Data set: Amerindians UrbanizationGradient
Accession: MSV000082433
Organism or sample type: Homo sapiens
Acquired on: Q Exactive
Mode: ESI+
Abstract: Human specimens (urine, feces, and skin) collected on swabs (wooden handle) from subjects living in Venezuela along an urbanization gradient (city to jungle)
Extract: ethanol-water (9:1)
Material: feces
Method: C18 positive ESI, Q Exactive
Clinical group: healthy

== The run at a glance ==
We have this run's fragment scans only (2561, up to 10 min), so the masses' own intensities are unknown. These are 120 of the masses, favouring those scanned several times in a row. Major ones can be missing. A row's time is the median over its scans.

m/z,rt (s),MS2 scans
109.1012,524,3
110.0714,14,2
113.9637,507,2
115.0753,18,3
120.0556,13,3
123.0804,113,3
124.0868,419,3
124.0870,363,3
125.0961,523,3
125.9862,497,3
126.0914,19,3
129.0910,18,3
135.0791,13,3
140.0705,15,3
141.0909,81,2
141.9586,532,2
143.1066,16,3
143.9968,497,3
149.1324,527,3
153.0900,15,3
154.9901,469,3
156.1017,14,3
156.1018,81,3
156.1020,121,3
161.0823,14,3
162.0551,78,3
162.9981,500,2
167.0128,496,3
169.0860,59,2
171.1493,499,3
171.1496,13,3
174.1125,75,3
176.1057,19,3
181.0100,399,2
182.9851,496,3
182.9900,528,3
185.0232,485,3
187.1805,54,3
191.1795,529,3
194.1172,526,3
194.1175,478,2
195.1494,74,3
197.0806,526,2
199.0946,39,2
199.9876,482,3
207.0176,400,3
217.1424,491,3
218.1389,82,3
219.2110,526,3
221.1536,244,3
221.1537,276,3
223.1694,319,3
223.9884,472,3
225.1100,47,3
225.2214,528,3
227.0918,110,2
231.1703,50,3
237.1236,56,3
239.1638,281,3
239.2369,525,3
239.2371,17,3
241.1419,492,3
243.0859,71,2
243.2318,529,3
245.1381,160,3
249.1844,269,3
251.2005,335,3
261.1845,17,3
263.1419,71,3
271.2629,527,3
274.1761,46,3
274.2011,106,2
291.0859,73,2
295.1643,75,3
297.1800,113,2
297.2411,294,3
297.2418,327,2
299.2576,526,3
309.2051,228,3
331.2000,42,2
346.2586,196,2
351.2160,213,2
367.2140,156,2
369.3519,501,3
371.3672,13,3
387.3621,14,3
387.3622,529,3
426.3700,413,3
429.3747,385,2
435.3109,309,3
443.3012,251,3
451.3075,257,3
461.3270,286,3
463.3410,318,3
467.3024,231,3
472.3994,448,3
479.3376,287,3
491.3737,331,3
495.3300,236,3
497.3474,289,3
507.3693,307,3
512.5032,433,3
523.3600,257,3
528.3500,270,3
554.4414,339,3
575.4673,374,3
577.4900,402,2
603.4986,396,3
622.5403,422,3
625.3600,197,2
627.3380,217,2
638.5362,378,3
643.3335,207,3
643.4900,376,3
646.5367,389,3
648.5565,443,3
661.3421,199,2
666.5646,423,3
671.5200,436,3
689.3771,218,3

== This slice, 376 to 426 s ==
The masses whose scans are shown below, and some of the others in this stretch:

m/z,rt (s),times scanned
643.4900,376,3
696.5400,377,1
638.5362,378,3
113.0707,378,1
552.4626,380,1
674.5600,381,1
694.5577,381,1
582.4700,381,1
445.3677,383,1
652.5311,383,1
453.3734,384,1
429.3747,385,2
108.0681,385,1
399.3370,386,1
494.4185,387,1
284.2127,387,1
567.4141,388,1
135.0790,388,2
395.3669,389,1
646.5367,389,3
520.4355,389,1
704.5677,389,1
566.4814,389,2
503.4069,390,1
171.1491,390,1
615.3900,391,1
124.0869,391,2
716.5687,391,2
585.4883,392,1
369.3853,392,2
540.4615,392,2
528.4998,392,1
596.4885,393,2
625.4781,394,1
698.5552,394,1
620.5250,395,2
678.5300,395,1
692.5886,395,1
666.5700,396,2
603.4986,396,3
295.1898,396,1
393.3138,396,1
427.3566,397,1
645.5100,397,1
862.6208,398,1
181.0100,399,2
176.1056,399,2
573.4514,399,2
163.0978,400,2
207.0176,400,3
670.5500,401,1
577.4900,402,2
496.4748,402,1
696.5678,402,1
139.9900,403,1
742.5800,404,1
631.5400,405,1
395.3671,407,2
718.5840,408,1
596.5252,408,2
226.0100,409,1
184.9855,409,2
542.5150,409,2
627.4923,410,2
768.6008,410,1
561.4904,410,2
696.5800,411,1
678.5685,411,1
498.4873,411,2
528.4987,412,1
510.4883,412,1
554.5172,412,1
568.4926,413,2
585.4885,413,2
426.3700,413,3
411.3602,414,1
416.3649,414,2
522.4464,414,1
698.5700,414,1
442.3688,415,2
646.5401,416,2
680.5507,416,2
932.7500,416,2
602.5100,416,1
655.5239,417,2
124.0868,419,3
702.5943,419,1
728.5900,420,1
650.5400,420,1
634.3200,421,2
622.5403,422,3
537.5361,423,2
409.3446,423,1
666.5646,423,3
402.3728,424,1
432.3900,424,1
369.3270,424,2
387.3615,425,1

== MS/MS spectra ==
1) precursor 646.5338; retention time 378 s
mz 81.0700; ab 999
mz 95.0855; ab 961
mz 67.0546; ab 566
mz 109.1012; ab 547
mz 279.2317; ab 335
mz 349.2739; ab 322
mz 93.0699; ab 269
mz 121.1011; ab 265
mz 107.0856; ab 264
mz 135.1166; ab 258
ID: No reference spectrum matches. No confident formula. By mass alone: 109.1012 C8H13+, 107.0856 C8H11+, 95.0855 C7H11+, 93.0699 C7H9+, 81.0700 C6H9+, 67.0546 C5H7+.

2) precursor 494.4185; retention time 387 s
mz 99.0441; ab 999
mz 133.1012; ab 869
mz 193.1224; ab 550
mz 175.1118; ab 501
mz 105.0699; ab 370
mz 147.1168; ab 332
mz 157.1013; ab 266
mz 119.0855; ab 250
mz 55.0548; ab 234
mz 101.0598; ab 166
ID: C30H56NO4+; most likely C30H52O4 as [M+NH4]+. No structure assigned. (p = 0.81).
Peaks:
  193.1224 C12H17O2+
  175.1118 C12H15O+
  157.1013 C12H13+
  147.1168 C11H15+
  119.0855 C9H11+
  105.0699 C8H9+
  101.0598 C5H9O2+
  99.0441 C5H7O2+
  55.0548 C4H7+

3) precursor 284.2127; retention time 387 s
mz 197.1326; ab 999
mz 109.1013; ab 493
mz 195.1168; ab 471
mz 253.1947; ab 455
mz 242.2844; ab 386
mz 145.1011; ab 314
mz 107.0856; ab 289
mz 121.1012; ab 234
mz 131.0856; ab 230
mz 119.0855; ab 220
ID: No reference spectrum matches. No confident formula. By mass alone: 145.1011 C11H13+, 131.0856 C10H11+, 119.0855 C9H11+, 109.1013 C8H13+, 107.0856 C8H11+.

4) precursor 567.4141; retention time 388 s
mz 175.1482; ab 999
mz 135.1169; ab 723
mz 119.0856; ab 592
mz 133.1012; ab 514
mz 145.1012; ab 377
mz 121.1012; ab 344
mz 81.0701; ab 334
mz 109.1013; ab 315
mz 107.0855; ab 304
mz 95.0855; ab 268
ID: C40H55O2+; most likely C40H54O2 as [M+H]+. No structure assigned. (p = 0.81). Class: Prenol lipids.
Peaks:
  175.1482 C13H19+
  145.1012 C11H13+
  119.0856 C9H11+
  109.1013 C8H13+
  107.0855 C8H11+
  95.0855 C7H11+
  81.0701 C6H9+

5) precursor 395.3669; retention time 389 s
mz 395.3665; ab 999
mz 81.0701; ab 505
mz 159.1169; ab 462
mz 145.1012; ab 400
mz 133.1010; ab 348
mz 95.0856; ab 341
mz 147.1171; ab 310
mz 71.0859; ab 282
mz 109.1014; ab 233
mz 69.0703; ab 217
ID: C29H47+; most likely C29H50O2 as [M+H-2H2O]+. No structure assigned. (p = 0.86). Class: Steroids and steroid derivatives.
Peaks:
  395.3665 C29H47+ (precursor)
  159.1169 C12H15+
  147.1171 C11H15+
  145.1012 C11H13+
  109.1014 C8H13+
  95.0856 C7H11+
  81.0701 C6H9+
  71.0859 C5H11+
  69.0703 C5H9+

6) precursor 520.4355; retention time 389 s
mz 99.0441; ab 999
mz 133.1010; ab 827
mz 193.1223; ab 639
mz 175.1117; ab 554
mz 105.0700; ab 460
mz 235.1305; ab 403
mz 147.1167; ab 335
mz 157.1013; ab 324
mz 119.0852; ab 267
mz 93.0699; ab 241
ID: Tentative composition C32H58NO4+. Another ion of the same compound would help confirm this. (p = 0.83).
Peaks:
  193.1223 C12H17O2+
  175.1117 C12H15O+
  157.1013 C12H13+
  147.1167 C11H15+
  119.0852 C9H11+
  105.0700 C8H9+
  99.0441 C5H7O2+
  93.0699 C7H9+

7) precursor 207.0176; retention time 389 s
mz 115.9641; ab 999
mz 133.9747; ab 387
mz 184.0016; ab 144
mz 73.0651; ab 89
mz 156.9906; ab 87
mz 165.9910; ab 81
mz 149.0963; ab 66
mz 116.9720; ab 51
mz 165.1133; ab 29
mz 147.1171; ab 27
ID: Likely inorganic or metal-containing ion. A better scan would help confirm this. (p = 0.78)

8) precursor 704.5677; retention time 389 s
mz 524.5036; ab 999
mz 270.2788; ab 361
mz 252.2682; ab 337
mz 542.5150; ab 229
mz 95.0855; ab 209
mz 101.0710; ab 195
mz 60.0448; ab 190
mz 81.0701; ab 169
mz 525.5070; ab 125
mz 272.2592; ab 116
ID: C39H78NO9+; most likely C39H77NO9 as [M+H]+. No structure assigned. (p = 0.93). Class: Sphingolipids.
Peaks:
  542.5150 C33H68NO4+ (loss of C6H10O5)
  524.5036 C33H66NO3+ (loss of C6H12O6)
  272.2592 C16H34NO2+
  270.2788 C17H36NO+
  252.2682 C17H34N+
  95.0855 C7H11+
  81.0701 C6H9+
  60.0448 C2H6NO+

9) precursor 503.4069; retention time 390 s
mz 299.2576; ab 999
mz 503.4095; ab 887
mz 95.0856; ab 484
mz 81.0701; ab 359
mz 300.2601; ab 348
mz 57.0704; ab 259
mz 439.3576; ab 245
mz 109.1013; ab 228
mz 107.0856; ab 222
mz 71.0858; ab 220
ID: Ion formula C32H55O4+; adduct and structure open. (p = 0.95).
Peaks:
  503.4095 C32H55O4+ (precursor)
  439.3576 C30H47O2+
  299.2576 C18H35O3+
  109.1013 C8H13+
  107.0856 C8H11+
  95.0856 C7H11+
  81.0701 C6H9+
  71.0858 C5H11+
  57.0704 C4H9+

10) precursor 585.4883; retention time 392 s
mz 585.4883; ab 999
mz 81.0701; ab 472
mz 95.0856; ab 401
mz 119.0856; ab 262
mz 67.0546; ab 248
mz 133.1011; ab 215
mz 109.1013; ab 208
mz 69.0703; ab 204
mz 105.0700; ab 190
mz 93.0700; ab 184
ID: Ion formula C38H65O4+; adduct and structure open. (p = 0.96).
Peaks:
  585.4883 C38H65O4+ (precursor)
  119.0856 C9H11+
  109.1013 C8H13+
  105.0700 C8H9+
  95.0856 C7H11+
  93.0700 C7H9+
  81.0701 C6H9+
  69.0703 C5H9+
  67.0546 C5H7+

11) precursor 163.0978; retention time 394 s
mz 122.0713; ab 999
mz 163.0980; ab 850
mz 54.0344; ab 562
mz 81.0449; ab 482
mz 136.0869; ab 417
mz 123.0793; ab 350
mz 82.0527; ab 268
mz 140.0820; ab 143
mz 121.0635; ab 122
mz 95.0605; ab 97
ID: Ion formula C8H11N4+; adduct and structure open. (p = 1.00).
Peaks:
  163.0980 C8H11N4+ (precursor)
  136.0869 C7H10N3+ (loss of HCN)
  123.0793 C6H9N3+•
  122.0713 C6H8N3+ (loss of C2H3N)
  121.0635 C6H7N3+•
  95.0605 C5H7N2+ (loss of C3H4N2)
  81.0449 C4H5N2+ (loss of C4H6N2)
  54.0344 C3H4N+ (loss of C5H7N3)

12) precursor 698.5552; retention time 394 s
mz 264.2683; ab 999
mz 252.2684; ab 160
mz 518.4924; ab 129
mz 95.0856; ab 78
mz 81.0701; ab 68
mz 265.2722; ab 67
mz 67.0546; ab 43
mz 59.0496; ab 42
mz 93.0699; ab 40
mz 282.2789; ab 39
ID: Fragments are those of a hexosylceramide. Mass fits HexCer 18:1;O2/16:1, C40H75NO8, as [M+H]+.
Peaks:
  518.4924 C34H64NO2+ (loss of C6H12O6)
  264.2683 C18H34N+
  252.2684 C17H34N+
  95.0856 C7H11+
  81.0701 C6H9+
  67.0546 C5H7+
  59.0496 C3H7O+

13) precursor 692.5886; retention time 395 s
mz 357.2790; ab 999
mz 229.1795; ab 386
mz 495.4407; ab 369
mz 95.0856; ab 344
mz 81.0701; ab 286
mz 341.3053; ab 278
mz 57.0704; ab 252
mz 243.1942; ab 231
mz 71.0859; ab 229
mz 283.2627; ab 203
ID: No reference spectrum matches. No confident formula. By mass alone: 95.0856 C7H11+, 81.0701 C6H9+, 71.0859 C5H11+, 57.0704 C4H9+.

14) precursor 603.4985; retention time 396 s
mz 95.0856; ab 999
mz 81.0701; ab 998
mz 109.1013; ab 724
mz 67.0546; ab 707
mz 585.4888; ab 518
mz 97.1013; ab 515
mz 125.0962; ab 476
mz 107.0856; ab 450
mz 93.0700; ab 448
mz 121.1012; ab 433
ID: Tentative composition C38H67O5+. (p = 0.78).
Peaks:
  585.4888 C38H65O4+ (loss of H2O)
  125.0962 C8H13O+
  109.1013 C8H13+
  107.0856 C8H11+
  97.1013 C7H13+
  95.0856 C7H11+
  93.0700 C7H9+
  81.0701 C6H9+
  67.0546 C5H7+

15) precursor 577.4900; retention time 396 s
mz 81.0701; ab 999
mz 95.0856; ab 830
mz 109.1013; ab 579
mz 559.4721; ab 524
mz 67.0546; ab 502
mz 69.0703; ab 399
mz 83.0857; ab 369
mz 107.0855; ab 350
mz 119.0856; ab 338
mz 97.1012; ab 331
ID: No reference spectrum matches. Ranked ion formulas (unconfirmed): C35H65N2O4+ 0.10. By mass alone: 119.0856 C9H11+, 109.1013 C8H13+, 107.0855 C8H11+, 97.1012 C7H13+, 95.0856 C7H11+, 83.0857 C6H11+, 81.0701 C6H9+, 69.0703 C5H9+, 67.0546 C5H7+.

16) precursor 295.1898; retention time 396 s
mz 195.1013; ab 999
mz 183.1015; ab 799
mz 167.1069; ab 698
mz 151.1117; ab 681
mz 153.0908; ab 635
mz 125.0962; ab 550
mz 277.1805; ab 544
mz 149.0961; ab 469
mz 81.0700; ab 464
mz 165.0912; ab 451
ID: Ion formula C17H27O4+; adduct and structure open. (p = 0.99).
Peaks:
  277.1805 C17H25O3+ (loss of H2O)
  195.1013 C11H15O3+ (loss of C6H12O)
  183.1015 C10H15O3+ (loss of C7H12O)
  167.1069 C10H15O2+ (loss of C7H12O2)
  165.0912 C10H13O2+ (loss of C7H14O2)
  153.0908 C9H13O2+ (loss of C8H14O2)
  151.1117 C10H15O+ (loss of C7H12O3)
  149.0961 C10H13O+ (loss of C7H14O3)
  125.0962 C8H13O+ (loss of C9H14O3)
  81.0700 C6H9+

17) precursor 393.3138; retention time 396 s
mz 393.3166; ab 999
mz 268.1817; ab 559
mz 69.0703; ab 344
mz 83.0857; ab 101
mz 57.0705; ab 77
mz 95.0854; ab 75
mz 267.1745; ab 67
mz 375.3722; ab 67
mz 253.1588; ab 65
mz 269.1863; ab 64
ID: Tentatively Ergosta-4,6,8(14),22-tetraen-3-one, CC(C)C(C)C=CC(C)C1CCC2=C3C=CC4=CC(=O)CCC4(C)C3CCC21C (C28H40O, [M+H]+). (p = 0.65).
Peaks:
  393.3166 C28H41O+ (precursor)
  268.1817 C19H24O+•
  267.1745 C19H23O+ (loss of C9H18)
  253.1588 C18H21O+ (loss of C10H20)
  95.0854 C7H11+
  83.0857 C6H11+
  69.0703 C5H9+
  57.0705 C4H9+
Ranked candidates for C28H40O [M+H]+:
  Ergosta-4,6,8(14),22-tetraen-3-one, CC(C)C(C)C=CC(C)C1CCC2=C3C=CC4=CC(=O)CCC4(C)C3CCC21C 65%
  none of these 35%

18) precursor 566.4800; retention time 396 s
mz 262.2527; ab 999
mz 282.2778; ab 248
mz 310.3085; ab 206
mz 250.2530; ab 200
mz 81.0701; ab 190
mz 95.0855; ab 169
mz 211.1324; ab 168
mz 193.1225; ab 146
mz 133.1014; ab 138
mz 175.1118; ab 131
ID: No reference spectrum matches. Ranked ion formulas (unconfirmed): C34H64NO5+ 0.58. If right, neutral C34H60O5, [M+NH4]+. Assuming C34H64NO5+: assigned ions: 310.3085 C20H40NO+, 282.2778 C18H36NO+, 262.2527 C18H32N+, 250.2530 C17H32N+, 211.1324 C12H19O3+, 193.1225 C12H17O2+, 175.1118 C12H15O+, 95.0855 C7H11+, 81.0701 C6H9+.

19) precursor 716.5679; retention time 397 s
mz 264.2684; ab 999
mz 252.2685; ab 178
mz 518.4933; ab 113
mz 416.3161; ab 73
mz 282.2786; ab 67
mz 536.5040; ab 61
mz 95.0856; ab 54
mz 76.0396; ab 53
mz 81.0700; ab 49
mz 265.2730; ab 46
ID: Likely the lipid HexCer 34:1;O3 (C40H77NO9, [M+H]+). (p = 0.73).
Peaks:
  536.5040 C34H66NO3+ (loss of C6H12O6)
  518.4933 C34H64NO2+ (loss of C6H14O7)
  282.2786 C18H36NO+
  264.2684 C18H34N+
  252.2685 C17H34N+
  95.0856 C7H11+
  81.0700 C6H9+
  76.0396 C2H6NO2+

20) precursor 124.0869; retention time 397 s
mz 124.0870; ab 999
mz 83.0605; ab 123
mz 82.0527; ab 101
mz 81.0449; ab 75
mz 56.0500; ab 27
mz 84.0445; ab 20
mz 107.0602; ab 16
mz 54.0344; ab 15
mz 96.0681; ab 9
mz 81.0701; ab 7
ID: Ion formula C6H10N3+; adduct and structure open. (p = 1.00).
Peaks:
  124.0870 C6H10N3+ (precursor)
  107.0602 C6H7N2+ (loss of NH3)
  83.0605 C4H7N2+ (loss of C2H3N)
  81.0449 C4H5N2+ (loss of C2H5N)
  56.0500 C3H6N+ (loss of C3H4N2)
  54.0344 C3H4N+ (loss of C3H6N2)

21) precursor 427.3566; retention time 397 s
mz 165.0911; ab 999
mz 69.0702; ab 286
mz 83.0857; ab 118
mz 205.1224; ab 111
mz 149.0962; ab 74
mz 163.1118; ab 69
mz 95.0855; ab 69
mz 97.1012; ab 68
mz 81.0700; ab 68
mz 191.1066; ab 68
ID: Tentatively CC(C)=CCCC(C)=CCCC(C)CCCC1(C)CCc2c(C)c(O)c(C)c(C)c2O1 or a related isomer (C29H46O2, [M+H]+). (p = 0.51). Class: Prenol lipids.
Peaks:
  205.1224 C13H17O2+
  191.1066 C12H15O2+
  165.0911 C10H13O2+
  163.1118 C11H15O+
  149.0962 C10H13O+
  97.1012 C7H13+
  95.0855 C7H11+
  83.0857 C6H11+
  81.0700 C6H9+
  69.0702 C5H9+
Ranked candidates for C29H46O2 [M+H]+:
  CC(C)=CCCC(C)=CCCC(C)CCCC1(C)CCc2c(C)c(O)c(C)c(C)c2O1 30%
  none of these 70%

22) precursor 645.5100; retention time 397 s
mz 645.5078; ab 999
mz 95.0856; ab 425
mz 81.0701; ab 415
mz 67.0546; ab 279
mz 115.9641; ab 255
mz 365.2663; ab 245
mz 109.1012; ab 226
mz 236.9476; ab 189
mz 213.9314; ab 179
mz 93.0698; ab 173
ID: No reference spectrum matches. Ranked ion formulas (unconfirmed): C40H69O6+ 0.26. By mass alone: 109.1012 C8H13+, 95.0856 C7H11+, 93.0698 C7H9+, 81.0701 C6H9+, 67.0546 C5H7+.

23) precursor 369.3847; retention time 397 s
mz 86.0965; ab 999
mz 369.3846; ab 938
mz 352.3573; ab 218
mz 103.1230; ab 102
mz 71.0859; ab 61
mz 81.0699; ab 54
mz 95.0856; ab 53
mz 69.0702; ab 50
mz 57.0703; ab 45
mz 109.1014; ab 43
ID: C23H49N2O+; most likely C23H48N2O as [M+H]+. No structure assigned. (p = 0.99). Class: Fatty Acyls.
Peaks:
  369.3846 C23H49N2O+ (precursor)
  352.3573 C23H46NO+ (loss of NH3)
  109.1014 C8H13+
  103.1230 C5H15N2+
  95.0856 C7H11+
  86.0965 C5H12N+
  81.0699 C6H9+
  71.0859 C5H11+
  69.0702 C5H9+
  57.0703 C4H9+
Ranked candidates for C23H48N2O [M+H]+:
  N-(5-aminopentyl)octadecanamide, CCCCCCCCCCCCCCCCCC(=O)NCCCCCN (in silico) 12%
  none of these 88%

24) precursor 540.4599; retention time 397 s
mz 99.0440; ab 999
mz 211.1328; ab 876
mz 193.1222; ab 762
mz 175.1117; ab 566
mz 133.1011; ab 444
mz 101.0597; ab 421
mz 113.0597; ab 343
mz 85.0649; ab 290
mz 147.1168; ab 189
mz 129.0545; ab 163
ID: Tentative composition C32H62NO5+. (p = 0.58).
Peaks:
  211.1328 C12H19O3+
  193.1222 C12H17O2+
  175.1117 C12H15O+
  147.1168 C11H15+
  129.0545 C6H9O3+
  113.0597 C6H9O2+
  101.0597 C5H9O2+
  99.0440 C5H7O2+
  85.0649 C5H9O+

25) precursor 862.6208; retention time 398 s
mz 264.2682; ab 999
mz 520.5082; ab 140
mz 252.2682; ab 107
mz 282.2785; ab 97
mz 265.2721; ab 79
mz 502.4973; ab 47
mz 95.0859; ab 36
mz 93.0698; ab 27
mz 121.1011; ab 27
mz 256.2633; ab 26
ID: C46H87NO13, [M+H]+: Hex2Cer 18:1;O2/16:0 or an isomer (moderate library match). Belongs to dihexosylceramide.
Peaks:
  520.5082 C34H66NO2+
  502.4973 C34H64NO+
  282.2785 C18H36NO+
  264.2682 C18H34N+
  256.2633 C16H34NO+
  252.2682 C17H34N+
  95.0859 C7H11+
  93.0698 C7H9+

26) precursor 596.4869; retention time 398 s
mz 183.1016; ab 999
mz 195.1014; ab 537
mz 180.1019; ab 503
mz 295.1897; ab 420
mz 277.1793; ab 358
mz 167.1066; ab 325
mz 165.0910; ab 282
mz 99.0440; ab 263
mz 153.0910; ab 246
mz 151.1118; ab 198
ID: Ion formula C35H66NO6+; adduct and structure open. (p = 0.98).
Peaks:
  295.1897 C17H27O4+
  277.1793 C17H25O3+
  195.1014 C11H15O3+
  183.1016 C10H15O3+
  180.1019 C10H14NO2+
  167.1066 C10H15O2+
  165.0910 C10H13O2+
  153.0910 C9H13O2+
  151.1118 C10H15O+
  99.0440 C5H7O2+

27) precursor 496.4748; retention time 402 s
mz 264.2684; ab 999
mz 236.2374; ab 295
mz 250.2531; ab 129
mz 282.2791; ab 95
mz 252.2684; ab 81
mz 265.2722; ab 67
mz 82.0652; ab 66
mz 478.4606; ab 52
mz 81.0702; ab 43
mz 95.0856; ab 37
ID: The fragments point to ceramide: Cer 18:1;O2/13:0, C31H61NO3, [M+H]+. Double-bond positions are not determined.
Peaks:
  478.4606 C31H60NO2+ (loss of H2O)
  282.2791 C18H36NO+
  264.2684 C18H34N+
  252.2684 C17H34N+
  250.2531 C17H32N+
  236.2374 C16H30N+
  82.0652 C5H8N+
  81.0702 C6H9+

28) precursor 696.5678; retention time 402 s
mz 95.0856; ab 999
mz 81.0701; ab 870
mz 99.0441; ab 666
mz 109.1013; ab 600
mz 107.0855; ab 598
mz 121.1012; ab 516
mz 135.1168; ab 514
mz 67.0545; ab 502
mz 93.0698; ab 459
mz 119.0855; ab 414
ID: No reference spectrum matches. Ranked ion formulas (unconfirmed): C41H79NO5P+ 0.29. By mass alone: 119.0855 C9H11+, 109.1013 C8H13+, 107.0855 C8H11+, 95.0856 C7H11+, 93.0698 C7H9+, 81.0701 C6H9+, 67.0545 C5H7+.

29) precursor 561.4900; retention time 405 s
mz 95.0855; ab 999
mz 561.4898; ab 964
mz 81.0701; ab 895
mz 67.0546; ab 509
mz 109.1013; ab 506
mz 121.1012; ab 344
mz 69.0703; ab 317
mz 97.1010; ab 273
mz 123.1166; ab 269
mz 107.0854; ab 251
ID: Ion formula C36H65O4+; adduct and structure open. (p = 1.00).
Peaks:
  561.4898 C36H65O4+ (precursor)
  123.1166 C9H15+
  109.1013 C8H13+
  107.0854 C8H11+
  97.1010 C7H13+
  95.0855 C7H11+
  81.0701 C6H9+
  69.0703 C5H9+
  67.0546 C5H7+

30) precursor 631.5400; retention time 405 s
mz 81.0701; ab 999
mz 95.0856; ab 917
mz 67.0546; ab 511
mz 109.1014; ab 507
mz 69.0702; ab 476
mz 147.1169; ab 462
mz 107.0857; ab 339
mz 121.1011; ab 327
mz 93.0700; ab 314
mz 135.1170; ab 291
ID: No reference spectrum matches. Ranked ion formulas (unconfirmed): C39H71N2O4+ 0.24. By mass alone: 147.1169 C11H15+, 109.1014 C8H13+, 107.0857 C8H11+, 95.0856 C7H11+, 93.0700 C7H9+, 81.0701 C6H9+, 69.0702 C5H9+, 67.0546 C5H7+.

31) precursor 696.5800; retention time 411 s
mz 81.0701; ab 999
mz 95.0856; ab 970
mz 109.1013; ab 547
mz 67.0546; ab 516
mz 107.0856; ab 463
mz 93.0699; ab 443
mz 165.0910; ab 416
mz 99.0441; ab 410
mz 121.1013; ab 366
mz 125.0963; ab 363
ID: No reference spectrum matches. Ranked ion formulas (unconfirmed): C41H78NO7+ 0.14. By mass alone: 109.1013 C8H13+, 107.0856 C8H11+, 95.0856 C7H11+, 93.0699 C7H9+, 81.0701 C6H9+, 67.0546 C5H7+.

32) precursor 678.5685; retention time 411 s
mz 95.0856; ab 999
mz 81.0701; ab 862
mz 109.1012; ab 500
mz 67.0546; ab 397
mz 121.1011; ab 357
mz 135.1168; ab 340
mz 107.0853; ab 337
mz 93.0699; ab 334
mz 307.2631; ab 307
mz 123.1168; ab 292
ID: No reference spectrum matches. Ranked ion formulas (unconfirmed): C41H76NO6+ 0.45. By mass alone: 123.1168 C9H15+, 109.1012 C8H13+, 107.0853 C8H11+, 95.0856 C7H11+, 93.0699 C7H9+, 81.0701 C6H9+, 67.0546 C5H7+.

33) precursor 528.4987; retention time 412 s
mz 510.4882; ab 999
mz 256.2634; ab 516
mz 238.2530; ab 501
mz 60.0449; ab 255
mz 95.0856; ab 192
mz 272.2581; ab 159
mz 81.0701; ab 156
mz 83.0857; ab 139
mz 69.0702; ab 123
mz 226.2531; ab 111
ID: C32H66NO4+; most likely C32H65NO4 as [M+H]+. No structure assigned. (p = 0.99). Class: Sphingolipids.
Peaks:
  510.4882 C32H64NO3+ (loss of H2O)
  272.2581 C16H34NO2+
  256.2634 C16H34NO+
  238.2530 C16H32N+
  226.2531 C15H32N+
  95.0856 C7H11+
  83.0857 C6H11+
  81.0701 C6H9+
  69.0702 C5H9+
  60.0449 C2H6NO+

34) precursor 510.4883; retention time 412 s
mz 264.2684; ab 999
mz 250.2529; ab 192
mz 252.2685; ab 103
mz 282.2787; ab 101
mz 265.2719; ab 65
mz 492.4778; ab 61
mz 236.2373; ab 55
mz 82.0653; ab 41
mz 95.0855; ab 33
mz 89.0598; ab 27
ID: ceramide; Cer 18:1;O2/14:0; C32H63NO3; [M+H]+.
Peaks:
  492.4778 C32H62NO2+ (loss of H2O)
  282.2787 C18H36NO+
  264.2684 C18H34N+
  252.2685 C17H34N+
  250.2529 C17H32N+
  236.2373 C16H30N+
  82.0653 C5H8N+

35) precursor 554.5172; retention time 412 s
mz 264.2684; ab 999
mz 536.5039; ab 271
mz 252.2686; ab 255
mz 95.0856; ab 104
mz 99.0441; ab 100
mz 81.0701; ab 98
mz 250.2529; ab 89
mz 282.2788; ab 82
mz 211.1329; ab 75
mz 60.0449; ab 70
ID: C34H68NO4+; most likely C34H67NO4 as [M+H]+. No structure assigned. (p = 0.95).
Peaks:
  536.5039 C34H66NO3+ (loss of H2O)
  282.2788 C18H36NO+
  264.2684 C18H34N+
  252.2686 C17H34N+
  250.2529 C17H32N+
  211.1329 C12H19O3+
  99.0441 C5H7O2+
  95.0856 C7H11+
  81.0701 C6H9+
  60.0449 C2H6NO+

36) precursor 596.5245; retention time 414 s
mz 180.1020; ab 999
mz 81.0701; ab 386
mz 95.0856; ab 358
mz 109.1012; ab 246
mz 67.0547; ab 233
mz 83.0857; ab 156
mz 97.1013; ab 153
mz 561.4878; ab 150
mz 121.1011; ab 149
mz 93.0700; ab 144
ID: Tentative composition C36H70NO5+. A better scan would help confirm this. (p = 0.76).
Peaks:
  561.4878 C36H65O4+ (loss of H2O + NH3)
  180.1020 C10H14NO2+
  109.1012 C8H13+
  97.1013 C7H13+
  95.0856 C7H11+
  93.0700 C7H9+
  83.0857 C6H11+
  81.0701 C6H9+
  67.0547 C5H7+

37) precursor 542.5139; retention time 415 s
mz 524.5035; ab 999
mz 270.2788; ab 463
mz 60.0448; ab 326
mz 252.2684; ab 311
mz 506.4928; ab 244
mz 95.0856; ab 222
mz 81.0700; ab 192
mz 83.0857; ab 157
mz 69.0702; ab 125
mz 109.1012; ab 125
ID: C33H68NO4+; most likely C33H67NO4 as [M+H]+. No structure assigned. (p = 0.97).
Peaks:
  524.5035 C33H66NO3+ (loss of H2O)
  506.4928 C33H64NO2+ (loss of 2 H2O)
  270.2788 C17H36NO+
  252.2684 C17H34N+
  109.1012 C8H13+
  95.0856 C7H11+
  83.0857 C6H11+
  81.0700 C6H9+
  69.0702 C5H9+
  60.0448 C2H6NO+

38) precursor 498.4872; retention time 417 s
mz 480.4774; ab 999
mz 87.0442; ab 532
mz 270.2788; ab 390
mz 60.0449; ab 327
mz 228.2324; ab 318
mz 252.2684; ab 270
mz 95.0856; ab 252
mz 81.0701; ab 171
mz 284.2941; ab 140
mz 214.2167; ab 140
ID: C31H64NO3+; most likely C31H63NO3 as [M+H]+. No structure assigned. (p = 0.99). Class: Sphingolipids.
Peaks:
  480.4774 C31H62NO2+ (loss of H2O)
  284.2941 C18H38NO+
  270.2788 C17H36NO+
  252.2684 C17H34N+
  228.2324 C14H30NO+
  214.2167 C13H28NO+
  95.0856 C7H11+
  87.0442 C4H7O2+
  81.0701 C6H9+
  60.0449 C2H6NO+

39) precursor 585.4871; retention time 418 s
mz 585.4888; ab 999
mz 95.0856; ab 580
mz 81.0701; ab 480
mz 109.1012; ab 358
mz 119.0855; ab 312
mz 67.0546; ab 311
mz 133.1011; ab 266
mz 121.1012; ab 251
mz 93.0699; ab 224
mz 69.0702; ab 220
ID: Ion formula C38H65O4+; adduct and structure open. (p = 0.96).
Peaks:
  585.4888 C38H65O4+ (precursor)
  119.0855 C9H11+
  109.1012 C8H13+
  95.0856 C7H11+
  93.0699 C7H9+
  81.0701 C6H9+
  69.0702 C5H9+
  67.0546 C5H7+

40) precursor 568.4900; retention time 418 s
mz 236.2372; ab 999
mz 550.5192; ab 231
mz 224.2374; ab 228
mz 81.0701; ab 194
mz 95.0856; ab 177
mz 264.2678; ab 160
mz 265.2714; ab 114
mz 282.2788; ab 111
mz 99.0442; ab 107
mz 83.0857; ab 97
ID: Tentative composition C34H66NO5+. (p = 0.69).
Peaks:
  282.2788 C18H36NO+
  264.2678 C18H34N+
  236.2372 C16H30N+
  224.2374 C15H30N+
  99.0442 C5H7O2+
  95.0856 C7H11+
  83.0857 C6H11+
  81.0701 C6H9+

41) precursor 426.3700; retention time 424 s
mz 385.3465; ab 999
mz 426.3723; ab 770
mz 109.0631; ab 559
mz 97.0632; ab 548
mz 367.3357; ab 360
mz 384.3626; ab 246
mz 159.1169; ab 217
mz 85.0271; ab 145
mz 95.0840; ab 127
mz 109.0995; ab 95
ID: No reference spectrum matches. No confident formula. By mass alone: 159.1169 C12H15+.

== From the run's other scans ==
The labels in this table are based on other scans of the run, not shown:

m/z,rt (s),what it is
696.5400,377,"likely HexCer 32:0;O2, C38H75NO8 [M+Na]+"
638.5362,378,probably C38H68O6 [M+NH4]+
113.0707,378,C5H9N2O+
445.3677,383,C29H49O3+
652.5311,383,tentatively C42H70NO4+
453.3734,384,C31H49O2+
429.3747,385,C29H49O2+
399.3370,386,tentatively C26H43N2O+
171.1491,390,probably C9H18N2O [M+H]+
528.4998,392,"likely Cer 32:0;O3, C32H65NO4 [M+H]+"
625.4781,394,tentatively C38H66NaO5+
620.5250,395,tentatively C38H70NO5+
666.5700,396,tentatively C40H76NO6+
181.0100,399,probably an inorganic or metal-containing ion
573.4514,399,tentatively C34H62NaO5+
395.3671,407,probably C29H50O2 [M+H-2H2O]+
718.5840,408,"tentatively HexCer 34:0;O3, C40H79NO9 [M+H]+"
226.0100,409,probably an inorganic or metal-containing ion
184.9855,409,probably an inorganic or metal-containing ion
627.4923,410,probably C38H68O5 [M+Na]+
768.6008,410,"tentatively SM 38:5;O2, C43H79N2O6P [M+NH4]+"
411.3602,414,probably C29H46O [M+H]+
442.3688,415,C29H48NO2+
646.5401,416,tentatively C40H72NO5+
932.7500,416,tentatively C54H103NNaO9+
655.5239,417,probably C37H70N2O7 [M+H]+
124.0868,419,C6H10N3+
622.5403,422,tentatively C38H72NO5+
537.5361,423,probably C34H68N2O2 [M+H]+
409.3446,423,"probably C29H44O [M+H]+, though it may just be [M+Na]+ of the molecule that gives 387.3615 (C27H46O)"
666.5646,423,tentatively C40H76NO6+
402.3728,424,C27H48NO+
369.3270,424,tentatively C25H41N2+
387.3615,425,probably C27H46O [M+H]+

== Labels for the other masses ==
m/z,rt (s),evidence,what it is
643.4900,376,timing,probably [M+Na]+ of the molecule that gives 638.5362 (C38H68O6)
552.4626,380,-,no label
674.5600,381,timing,probably [M+H]+ of the molecule that gives 696.5400 (likely HexCer 32:0;O2)
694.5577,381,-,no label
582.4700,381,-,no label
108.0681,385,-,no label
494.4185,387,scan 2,probably C30H52O4 [M+NH4]+
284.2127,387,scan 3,no label
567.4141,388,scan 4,probably C40H54O2 [M+H]+
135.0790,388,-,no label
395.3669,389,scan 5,probably C29H50O2 [M+H-2H2O]+
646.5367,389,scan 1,no label
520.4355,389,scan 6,tentatively C32H58NO4+
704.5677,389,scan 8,probably C39H77NO9 [M+H]+
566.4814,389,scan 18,no label
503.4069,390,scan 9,C32H55O4+
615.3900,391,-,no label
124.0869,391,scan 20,C6H10N3+
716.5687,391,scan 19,"likely HexCer 34:1;O3, C40H77NO9 [M+H]+"
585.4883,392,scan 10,C38H65O4+
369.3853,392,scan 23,probably C23H48N2O [M+H]+
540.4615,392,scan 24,tentatively C32H62NO5+
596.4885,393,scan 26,C35H66NO6+
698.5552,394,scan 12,"HexCer 18:1;O2/16:1, C40H75NO8 [M+H]+"
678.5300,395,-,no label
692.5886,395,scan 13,no label
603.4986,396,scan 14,tentatively C38H67O5+
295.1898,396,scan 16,C17H27O4+
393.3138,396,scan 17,"tentatively Ergosta-4,6,8(14),22-tetraen-3-one, C28H40O [M+H]+"
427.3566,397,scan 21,"tentatively CC(C)=CCCC(C)=CCCC(C)CCCC1(C)CCc2c(C)c(O)c(C)c(C)c2O1 or an isomer, C29H46O2 [M+H]+"
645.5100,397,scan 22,no label
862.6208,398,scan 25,"tentatively Hex2Cer 18:1;O2/16:0 or an isomer, C46H87NO13 [M+H]+"
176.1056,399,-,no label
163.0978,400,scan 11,C8H11N4+
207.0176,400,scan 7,probably an inorganic or metal-containing ion
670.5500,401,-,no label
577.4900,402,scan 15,no label
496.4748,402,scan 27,"Cer 18:1;O2/13:0, C31H61NO3 [M+H]+"
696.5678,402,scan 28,no label
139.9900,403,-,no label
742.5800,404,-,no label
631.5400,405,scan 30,no label
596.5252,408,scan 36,tentatively C36H70NO5+
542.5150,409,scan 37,probably C33H67NO4 [M+H]+
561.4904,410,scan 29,C36H65O4+
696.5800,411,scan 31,no label
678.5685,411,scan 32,no label
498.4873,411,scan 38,probably C31H63NO3 [M+H]+
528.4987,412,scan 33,probably C32H65NO4 [M+H]+
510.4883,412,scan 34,"Cer 18:1;O2/14:0, C32H63NO3 [M+H]+"
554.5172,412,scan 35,probably C34H67NO4 [M+H]+
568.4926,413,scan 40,tentatively C34H66NO5+
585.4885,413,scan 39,C38H65O4+
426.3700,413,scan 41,no label
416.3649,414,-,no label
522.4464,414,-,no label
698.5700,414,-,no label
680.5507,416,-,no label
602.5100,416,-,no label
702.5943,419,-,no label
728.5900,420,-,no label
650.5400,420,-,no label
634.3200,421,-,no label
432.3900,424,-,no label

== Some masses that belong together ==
- At 377 s, 2 masses probably come from one molecule, likely HexCer 32:0;O2 (C38H75NO8): 696.5400 [M+Na]+ and 674.5600 [M+H]+.
- At 378 s, 2 masses probably come from one molecule, C38H68O6: 638.5362 [M+NH4]+ and 643.4900 [M+Na]+.